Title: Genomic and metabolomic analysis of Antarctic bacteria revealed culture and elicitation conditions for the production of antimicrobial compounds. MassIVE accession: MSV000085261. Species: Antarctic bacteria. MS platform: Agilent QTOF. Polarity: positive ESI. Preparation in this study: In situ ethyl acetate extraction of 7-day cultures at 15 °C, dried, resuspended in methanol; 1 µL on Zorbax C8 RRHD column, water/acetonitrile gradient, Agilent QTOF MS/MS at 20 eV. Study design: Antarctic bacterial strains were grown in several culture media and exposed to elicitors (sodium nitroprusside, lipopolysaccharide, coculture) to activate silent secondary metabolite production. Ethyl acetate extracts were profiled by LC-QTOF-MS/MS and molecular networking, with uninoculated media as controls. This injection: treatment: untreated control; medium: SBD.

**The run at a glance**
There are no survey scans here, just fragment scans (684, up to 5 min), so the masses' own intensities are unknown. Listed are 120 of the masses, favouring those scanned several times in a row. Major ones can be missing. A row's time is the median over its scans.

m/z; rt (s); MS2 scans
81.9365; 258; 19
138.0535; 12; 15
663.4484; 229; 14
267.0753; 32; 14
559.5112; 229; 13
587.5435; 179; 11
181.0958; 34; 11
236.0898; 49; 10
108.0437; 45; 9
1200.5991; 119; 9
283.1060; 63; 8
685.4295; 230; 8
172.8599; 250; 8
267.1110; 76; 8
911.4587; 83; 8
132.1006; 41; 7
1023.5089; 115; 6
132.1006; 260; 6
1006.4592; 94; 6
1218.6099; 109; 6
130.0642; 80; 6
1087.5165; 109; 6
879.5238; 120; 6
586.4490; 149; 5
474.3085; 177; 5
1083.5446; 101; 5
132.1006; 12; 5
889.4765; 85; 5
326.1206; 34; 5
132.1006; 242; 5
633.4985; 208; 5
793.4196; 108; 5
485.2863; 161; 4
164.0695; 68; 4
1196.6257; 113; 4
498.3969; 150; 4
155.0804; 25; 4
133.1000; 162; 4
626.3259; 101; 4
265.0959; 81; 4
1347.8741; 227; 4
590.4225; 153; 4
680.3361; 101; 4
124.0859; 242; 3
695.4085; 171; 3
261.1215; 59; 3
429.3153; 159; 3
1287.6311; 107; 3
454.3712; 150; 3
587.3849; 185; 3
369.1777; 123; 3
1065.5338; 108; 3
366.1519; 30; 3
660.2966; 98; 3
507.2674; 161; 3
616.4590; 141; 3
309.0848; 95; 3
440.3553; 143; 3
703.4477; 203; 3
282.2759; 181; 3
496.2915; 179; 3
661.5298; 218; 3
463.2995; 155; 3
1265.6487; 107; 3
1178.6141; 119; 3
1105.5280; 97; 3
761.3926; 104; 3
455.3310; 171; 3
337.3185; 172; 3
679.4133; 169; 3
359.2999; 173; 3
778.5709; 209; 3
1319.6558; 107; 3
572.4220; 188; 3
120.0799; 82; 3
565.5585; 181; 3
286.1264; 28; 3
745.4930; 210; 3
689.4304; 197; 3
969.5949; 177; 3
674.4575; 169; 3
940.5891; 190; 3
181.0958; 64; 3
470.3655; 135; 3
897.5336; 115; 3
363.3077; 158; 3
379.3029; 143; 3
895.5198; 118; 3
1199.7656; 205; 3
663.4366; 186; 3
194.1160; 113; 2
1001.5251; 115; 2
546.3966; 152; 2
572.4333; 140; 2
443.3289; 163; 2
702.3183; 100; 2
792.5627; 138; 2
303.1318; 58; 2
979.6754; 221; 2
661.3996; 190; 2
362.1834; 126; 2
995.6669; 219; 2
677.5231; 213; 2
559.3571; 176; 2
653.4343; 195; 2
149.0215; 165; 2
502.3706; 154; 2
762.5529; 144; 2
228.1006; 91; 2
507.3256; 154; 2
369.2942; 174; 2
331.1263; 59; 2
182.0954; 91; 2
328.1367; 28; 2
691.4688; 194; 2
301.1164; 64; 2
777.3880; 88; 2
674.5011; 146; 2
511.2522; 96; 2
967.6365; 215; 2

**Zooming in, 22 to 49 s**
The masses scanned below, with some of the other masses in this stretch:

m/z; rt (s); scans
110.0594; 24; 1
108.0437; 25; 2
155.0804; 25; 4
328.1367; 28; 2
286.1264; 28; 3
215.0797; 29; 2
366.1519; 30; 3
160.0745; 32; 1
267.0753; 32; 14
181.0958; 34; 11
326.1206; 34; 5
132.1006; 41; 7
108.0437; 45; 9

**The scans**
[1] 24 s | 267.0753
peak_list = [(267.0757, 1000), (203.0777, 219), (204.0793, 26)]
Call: Tentative composition C10H16N2NaO3S+. A better scan would help confirm this. (p = 0.69).
Ranked candidates for C10H16N2O3S [M+Na]+: Cyclo(L-Pro-OMet), C[S+]([O-])CCC1NC(=O)C2CCCN2C1=O, p=26% | other, p=74%
Fragment ions: m/z 203.0777 C9H12N2NaO2+ (loss of CH4OS) | m/z 267.0757 C10H16N2NaO3S+ (precursor)

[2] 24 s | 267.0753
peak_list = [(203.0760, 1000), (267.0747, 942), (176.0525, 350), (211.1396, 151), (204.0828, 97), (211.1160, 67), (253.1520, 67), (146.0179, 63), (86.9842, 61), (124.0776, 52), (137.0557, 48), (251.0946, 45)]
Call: Tentative composition C10H16N2NaO3S+. A better scan would help confirm this.

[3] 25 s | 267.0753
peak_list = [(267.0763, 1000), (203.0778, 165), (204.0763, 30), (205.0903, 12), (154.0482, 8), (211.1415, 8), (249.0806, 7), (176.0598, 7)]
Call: Tentative composition C10H16N2NaO3S+. (p = 0.70).
Ranked candidates for C10H16N2O3S [M+Na]+: Cyclo(L-Pro-OMet), C[S+]([O-])CCC1NC(=O)C2CCCN2C1=O, p=41% | other, p=59%
Fragment ions: m/z 203.0778 C9H12N2NaO2+ (loss of CH4OS) | m/z 267.0763 C10H16N2NaO3S+ (precursor)

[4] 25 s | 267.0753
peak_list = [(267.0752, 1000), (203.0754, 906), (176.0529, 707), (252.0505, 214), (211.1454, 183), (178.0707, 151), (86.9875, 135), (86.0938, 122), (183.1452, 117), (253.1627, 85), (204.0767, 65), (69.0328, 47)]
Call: Tentative composition C10H16N2NaO3S+.

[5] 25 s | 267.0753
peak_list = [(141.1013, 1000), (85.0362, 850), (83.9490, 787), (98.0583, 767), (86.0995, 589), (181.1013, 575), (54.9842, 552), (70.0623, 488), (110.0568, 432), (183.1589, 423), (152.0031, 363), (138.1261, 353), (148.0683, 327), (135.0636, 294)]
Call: Tentative composition C10H16N2NaO3S+. A better scan would help confirm this. (p = 0.69).
Ranked candidates for C10H16N2O3S [M+Na]+: Cyclo(L-Pro-OMet), C[S+]([O-])CCC1NC(=O)C2CCCN2C1=O, p=26% | other, p=74%
Fragment ions: m/z 110.0568 C4H9NNaO+ (loss of C6H7NO2S) | m/z 138.1261 C9H16N+ (loss of CNNaO3S) | m/z 141.1013 C7H13N2O+ (loss of C3H3NaO2S)

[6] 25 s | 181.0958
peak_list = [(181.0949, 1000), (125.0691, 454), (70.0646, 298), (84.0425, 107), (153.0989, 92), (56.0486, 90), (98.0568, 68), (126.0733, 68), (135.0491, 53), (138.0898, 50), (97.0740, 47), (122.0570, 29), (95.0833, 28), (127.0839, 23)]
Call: Ion formula C9H13N2O2+; adduct and structure open. (p = 1.00).
Fragment ions: m/z 56.0486 C3H6N+ (loss of C6H7NO2) | m/z 70.0646 C4H8N+ (loss of C5H5NO2) | m/z 84.0425 C4H6NO+ (loss of C5H7NO) | m/z 125.0691 C6H9N2O+ (loss of C3H4O) | m/z 138.0898 C8H12NO+ (loss of HNCO) | m/z 181.0949 C9H13N2O2+ (precursor)

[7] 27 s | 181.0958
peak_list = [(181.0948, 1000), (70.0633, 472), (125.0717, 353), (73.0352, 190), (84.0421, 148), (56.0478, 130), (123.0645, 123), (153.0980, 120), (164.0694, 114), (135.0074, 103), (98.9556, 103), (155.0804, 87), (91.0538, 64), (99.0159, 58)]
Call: Ion formula C9H13N2O2+; adduct and structure open. A better scan would help confirm this. (p = 0.98).
Fragment ions: m/z 56.0478 C3H6N+ (loss of C6H7NO2) | m/z 70.0633 C4H8N+ (loss of C5H5NO2) | m/z 91.0538 C7H7+ (loss of C2H6N2O2) | m/z 125.0717 C6H9N2O+ (loss of C3H4O) | m/z 155.0804 C7H11N2O2+ (loss of C2H2) | m/z 164.0694 C9H10NO2+ (loss of NH3) | m/z 181.0948 C9H13N2O2+ (precursor)

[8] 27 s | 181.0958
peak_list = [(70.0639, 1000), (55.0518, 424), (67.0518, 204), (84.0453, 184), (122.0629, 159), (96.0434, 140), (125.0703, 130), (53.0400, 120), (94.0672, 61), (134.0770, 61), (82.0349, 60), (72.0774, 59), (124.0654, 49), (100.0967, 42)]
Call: Ion formula C9H13N2O2+; adduct and structure open. A better scan would help confirm this. (p = 0.94).
Fragment ions: m/z 53.0400 C4H5+ (loss of C5H8N2O2) | m/z 70.0639 C4H8N+ (loss of C5H5NO2) | m/z 84.0453 C4H6NO+ (loss of C5H7NO) | m/z 96.0434 C5H6NO+ (loss of C4H7NO) | m/z 125.0703 C6H9N2O+ (loss of C3H4O)

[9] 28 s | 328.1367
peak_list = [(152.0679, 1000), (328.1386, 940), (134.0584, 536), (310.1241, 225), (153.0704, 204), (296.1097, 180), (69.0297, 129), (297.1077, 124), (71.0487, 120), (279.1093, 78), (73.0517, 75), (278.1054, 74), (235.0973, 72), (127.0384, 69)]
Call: Ion formula C15H22NO7+; adduct and structure open. (p = 1.00).
Fragment ions: m/z 71.0487 C4H7O+ | m/z 127.0384 C6H7O3+ | m/z 134.0584 C8H8NO+ (loss of C7H14O6) | m/z 235.0973 C13H15O4+ (loss of C2H7NO3) | m/z 296.1097 C14H18NO6+ (loss of CH4O) | m/z 328.1386 C15H22NO7+ (precursor)

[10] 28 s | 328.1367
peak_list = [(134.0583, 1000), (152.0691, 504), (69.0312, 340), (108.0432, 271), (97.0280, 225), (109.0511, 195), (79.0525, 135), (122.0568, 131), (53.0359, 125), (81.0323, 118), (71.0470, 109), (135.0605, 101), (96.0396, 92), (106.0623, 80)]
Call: Ion formula C15H22NO7+; adduct and structure open. A better scan would help confirm this. (p = 0.98).
Fragment ions: m/z 79.0525 C6H7+ | m/z 81.0323 C5H5O+ | m/z 97.0280 C5H5O2+ | m/z 108.0432 C6H6NO+ | m/z 134.0583 C8H8NO+ (loss of C7H14O6) | m/z 152.0691 C8H10NO2+ (loss of C7H12O5)

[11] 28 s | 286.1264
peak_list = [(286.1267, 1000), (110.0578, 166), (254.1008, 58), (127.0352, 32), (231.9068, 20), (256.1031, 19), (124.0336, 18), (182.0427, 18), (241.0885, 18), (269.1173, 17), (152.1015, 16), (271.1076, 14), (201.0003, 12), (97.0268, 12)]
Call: Ion formula C13H20NO6+; adduct and structure open. A better scan would help confirm this.

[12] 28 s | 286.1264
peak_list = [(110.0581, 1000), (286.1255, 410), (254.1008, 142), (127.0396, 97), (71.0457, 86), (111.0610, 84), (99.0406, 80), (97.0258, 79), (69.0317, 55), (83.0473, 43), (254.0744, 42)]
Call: C13H20NO6+; most likely C13H19NO6 as [M+H]+. No structure assigned. (p = 0.93).
Ranked candidates for C13H19NO6 [M+H]+: COC1C(CO)OC(Oc2ccc(N)cc2)C(O)C1O, p=5% | 2-(4-aminophenoxy)-6-(methoxymethyl)oxane-3,4,5-triol, COCC1OC(Oc2ccc(N)cc2)C(O)C(O)C1O, p=4% | COC1C(O)C(CO)OC(Oc2ccc(N)cc2)C1O, p=4% | other, p=87%
Fragment ions: m/z 69.0317 C4H5O+ | m/z 83.0473 C5H7O+ | m/z 110.0581 C6H8NO+ (loss of C7H12O5) | m/z 127.0396 C6H7O3+ (loss of C7H13NO3) | m/z 254.1008 C12H16NO5+ (loss of CH4O) | m/z 286.1255 C13H20NO6+ (precursor)

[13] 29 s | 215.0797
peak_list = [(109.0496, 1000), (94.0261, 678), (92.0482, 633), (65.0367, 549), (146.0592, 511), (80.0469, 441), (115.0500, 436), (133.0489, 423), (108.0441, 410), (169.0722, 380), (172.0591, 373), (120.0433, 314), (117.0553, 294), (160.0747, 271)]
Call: Tentative composition C12H11N2O2+. A better scan would help confirm this. Some main peaks are unassigned, so the spectrum may be mixed.

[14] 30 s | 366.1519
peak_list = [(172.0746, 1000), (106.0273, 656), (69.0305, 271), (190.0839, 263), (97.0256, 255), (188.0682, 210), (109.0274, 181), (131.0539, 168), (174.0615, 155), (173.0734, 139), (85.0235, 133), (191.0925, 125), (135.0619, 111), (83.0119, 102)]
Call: Formula: undetermined. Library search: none.

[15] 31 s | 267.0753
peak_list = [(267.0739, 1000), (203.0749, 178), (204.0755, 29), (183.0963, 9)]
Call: Tentative composition C10H16N2NaO3S+. A better scan would help confirm this. (p = 0.69).
Ranked candidates for C10H16N2O3S [M+Na]+: Cyclo(L-Pro-OMet), C[S+]([O-])CCC1NC(=O)C2CCCN2C1=O, p=26% | other, p=74%
Fragment ions: m/z 203.0749 C9H15O3S+ (loss of CHN2Na) | m/z 267.0739 C10H16N2NaO3S+ (precursor)

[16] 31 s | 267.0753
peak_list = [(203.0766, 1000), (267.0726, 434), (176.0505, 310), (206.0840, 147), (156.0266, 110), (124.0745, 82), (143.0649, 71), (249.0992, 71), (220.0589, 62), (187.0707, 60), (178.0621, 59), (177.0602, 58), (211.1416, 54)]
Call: Tentative composition C10H16N2NaO3S+. A better scan would help confirm this. (p = 0.69).
Ranked candidates for C10H16N2O3S [M+Na]+: Cyclo(L-Pro-OMet), C[S+]([O-])CCC1NC(=O)C2CCCN2C1=O, p=26% | other, p=74%
Fragment ions: m/z 143.0649 C6H11N2S+ (loss of C4H5NaO3) | m/z 187.0707 C10H12NaO2+ (loss of H4N2OS) | m/z 203.0766 C9H12N2NaO2+ (loss of CH4OS)

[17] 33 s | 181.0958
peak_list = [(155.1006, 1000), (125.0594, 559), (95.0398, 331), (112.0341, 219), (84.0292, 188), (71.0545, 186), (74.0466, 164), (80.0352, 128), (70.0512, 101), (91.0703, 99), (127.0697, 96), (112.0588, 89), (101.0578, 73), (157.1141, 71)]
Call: Tentative composition C9H13N2O2+. A better scan would help confirm this.

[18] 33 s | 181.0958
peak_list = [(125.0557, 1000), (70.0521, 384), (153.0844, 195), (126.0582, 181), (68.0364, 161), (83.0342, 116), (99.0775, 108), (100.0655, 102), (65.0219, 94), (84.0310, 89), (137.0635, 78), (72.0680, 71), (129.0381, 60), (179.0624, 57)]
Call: Tentative composition C9H13N2O2+. A better scan would help confirm this. Some main peaks are unassigned, so the spectrum may be mixed.

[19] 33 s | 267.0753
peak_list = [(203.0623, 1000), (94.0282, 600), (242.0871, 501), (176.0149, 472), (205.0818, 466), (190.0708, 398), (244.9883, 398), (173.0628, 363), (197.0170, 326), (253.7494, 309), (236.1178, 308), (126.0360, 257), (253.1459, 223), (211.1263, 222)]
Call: Tentative composition C10H16N2NaO3S+. A better scan would help confirm this. (p = 0.69).
Ranked candidates for C10H16N2O3S [M+Na]+: Cyclo(L-Pro-OMet), C[S+]([O-])CCC1NC(=O)C2CCCN2C1=O, p=26% | other, p=74%
Fragment ions: m/z 94.0282 C5H4NO+ (loss of C5H12NNaO2S) | m/z 126.0360 C6H8NS+ (loss of C4H8NNaO3) | m/z 173.0628 C8H13O2S+ (loss of C2H3N2NaO) | m/z 203.0623 C9H12N2NaS+ (loss of CH2O2 + H2O) | m/z 205.0818 C10H14NaO3+ (loss of H2N2S)

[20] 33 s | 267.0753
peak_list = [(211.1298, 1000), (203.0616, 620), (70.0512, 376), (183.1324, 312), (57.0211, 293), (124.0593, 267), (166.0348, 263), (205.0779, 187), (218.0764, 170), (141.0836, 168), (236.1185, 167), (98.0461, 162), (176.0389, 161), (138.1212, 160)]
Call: Tentative composition C10H16N2NaO3S+. A better scan would help confirm this. (p = 0.69).
Ranked candidates for C10H16N2O3S [M+Na]+: Cyclo(L-Pro-OMet), C[S+]([O-])CCC1NC(=O)C2CCCN2C1=O, p=26% | other, p=74%
Fragment ions: m/z 203.0616 C9H12N2NaS+ (loss of CH2O2 + H2O) | m/z 205.0779 C9H14N2NaS+ (loss of CH2O3) | m/z 218.0764 C10H13NNaO3+ (loss of H3NS)

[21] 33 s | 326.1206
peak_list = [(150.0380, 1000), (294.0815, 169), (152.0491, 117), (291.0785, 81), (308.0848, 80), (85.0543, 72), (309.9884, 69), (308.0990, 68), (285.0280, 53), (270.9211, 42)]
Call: Ion formula C15H20NO7+; adduct and structure open. A better scan would help confirm this. (p = 0.95).
Fragment ions: m/z 150.0380 C4H8NO5+ (loss of C11H12O2) | m/z 152.0491 C11H6N+

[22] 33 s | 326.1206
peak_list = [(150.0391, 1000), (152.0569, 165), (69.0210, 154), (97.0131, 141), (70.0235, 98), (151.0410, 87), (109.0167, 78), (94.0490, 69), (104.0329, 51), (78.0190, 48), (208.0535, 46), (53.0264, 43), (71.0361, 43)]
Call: Ion formula C15H20NO7+; adduct and structure open. A better scan would help confirm this. (p = 0.91).
Fragment ions: m/z 78.0190 CH4NO3+ | m/z 94.0490 C2H8NO3+ | m/z 104.0329 C3H6NO3+ | m/z 150.0391 C4H8NO5+ (loss of C11H12O2)

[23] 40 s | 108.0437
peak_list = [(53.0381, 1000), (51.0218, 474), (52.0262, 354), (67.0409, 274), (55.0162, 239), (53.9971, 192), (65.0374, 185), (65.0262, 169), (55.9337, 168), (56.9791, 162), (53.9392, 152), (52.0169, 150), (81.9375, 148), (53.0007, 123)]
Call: C6H6NO+; most likely C6H5NO as [M+H]+. No structure assigned. (p = 0.83).
Ranked candidates for C6H5NO [M+H]+: Pyridine-3-carbaldehyde, O=Cc1cccnc1, p=20% | Nitrosobenzene, O=Nc1ccccc1, p=8% | other, p=72%
Fragment ions: m/z 51.0218 C4H3+ (loss of C2H3NO) | m/z 52.0169 C3H2N+ (loss of C3H4O) | m/z 53.0007 C3HO+ (loss of C3H5N) | m/z 53.0381 C4H5+ (loss of C2HNO) | m/z 53.9971 C2NO+ (loss of C4H6) | m/z 55.0162 C3H3O+ (loss of C3H3N) | m/z 65.0374 C5H5+ (loss of HNCO)

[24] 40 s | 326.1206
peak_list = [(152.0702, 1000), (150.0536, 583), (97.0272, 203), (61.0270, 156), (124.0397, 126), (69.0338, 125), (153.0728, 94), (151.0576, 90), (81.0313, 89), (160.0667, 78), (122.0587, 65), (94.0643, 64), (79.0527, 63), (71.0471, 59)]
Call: Tentative composition C15H20NO7+. A better scan would help confirm this. (p = 0.61).
Fragment ions: m/z 61.0270 C2H5O2+ | m/z 69.0338 C4H5O+ | m/z 79.0527 C6H7+ | m/z 94.0643 C6H8N+ | m/z 97.0272 C5H5O2+ | m/z 122.0587 C7H8NO+ | m/z 124.0397 C6H6NO2+ | m/z 150.0536 C8H8NO2+ (loss of C7H12O5) | m/z 152.0702 C8H10NO2+ (loss of C7H10O5)

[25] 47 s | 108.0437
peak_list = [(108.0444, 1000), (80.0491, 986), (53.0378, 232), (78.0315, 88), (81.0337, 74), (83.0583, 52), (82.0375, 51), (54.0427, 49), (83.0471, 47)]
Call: C6H6NO+; most likely C6H5NO as [M+H]+. No structure assigned. (p = 0.85).
Ranked candidates for C6H5NO [M+H]+: Pyridine-3-carbaldehyde, O=Cc1cccnc1, p=11% | other, p=89%
Fragment ions: m/z 53.0378 C4H5+ (loss of C2HNO) | m/z 80.0491 C5H6N+ (loss of CO) | m/z 81.0337 C5H5O+ (loss of HCN) | m/z 108.0444 C6H6NO+ (precursor)

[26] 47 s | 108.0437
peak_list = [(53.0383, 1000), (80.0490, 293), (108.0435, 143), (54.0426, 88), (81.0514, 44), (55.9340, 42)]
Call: Ion formula C6H6NO+; adduct and structure open. (p = 1.00).
Fragment ions: m/z 53.0383 C4H5+ (loss of C2HNO) | m/z 80.0490 C5H6N+ (loss of CO) | m/z 108.0435 C6H6NO+ (precursor)

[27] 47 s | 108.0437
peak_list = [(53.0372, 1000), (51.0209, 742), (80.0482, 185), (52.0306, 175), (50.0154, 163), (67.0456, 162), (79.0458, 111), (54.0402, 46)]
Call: Ion formula C6H6NO+; adduct and structure open. (p = 1.00).
Fragment ions: m/z 53.0372 C4H5+ (loss of C2HNO) | m/z 80.0482 C5H6N+ (loss of CO)

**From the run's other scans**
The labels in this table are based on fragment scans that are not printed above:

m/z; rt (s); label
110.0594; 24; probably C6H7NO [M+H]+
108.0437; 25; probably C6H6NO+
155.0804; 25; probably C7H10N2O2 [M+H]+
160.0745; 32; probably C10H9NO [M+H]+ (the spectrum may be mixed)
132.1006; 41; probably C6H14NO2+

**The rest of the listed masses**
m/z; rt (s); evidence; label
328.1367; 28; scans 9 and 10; C15H22NO7+
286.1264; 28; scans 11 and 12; probably C13H19NO6 [M+H]+
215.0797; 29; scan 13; tentatively C12H11N2O2+ (the spectrum may be mixed)
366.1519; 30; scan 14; unassigned
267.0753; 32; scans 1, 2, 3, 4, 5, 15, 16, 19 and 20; tentatively C10H16N2NaO3S+
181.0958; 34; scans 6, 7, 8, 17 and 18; C9H13N2O2+
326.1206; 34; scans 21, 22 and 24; probably C15H20NO7+
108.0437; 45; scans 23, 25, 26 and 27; probably C6H5NO [M+H]+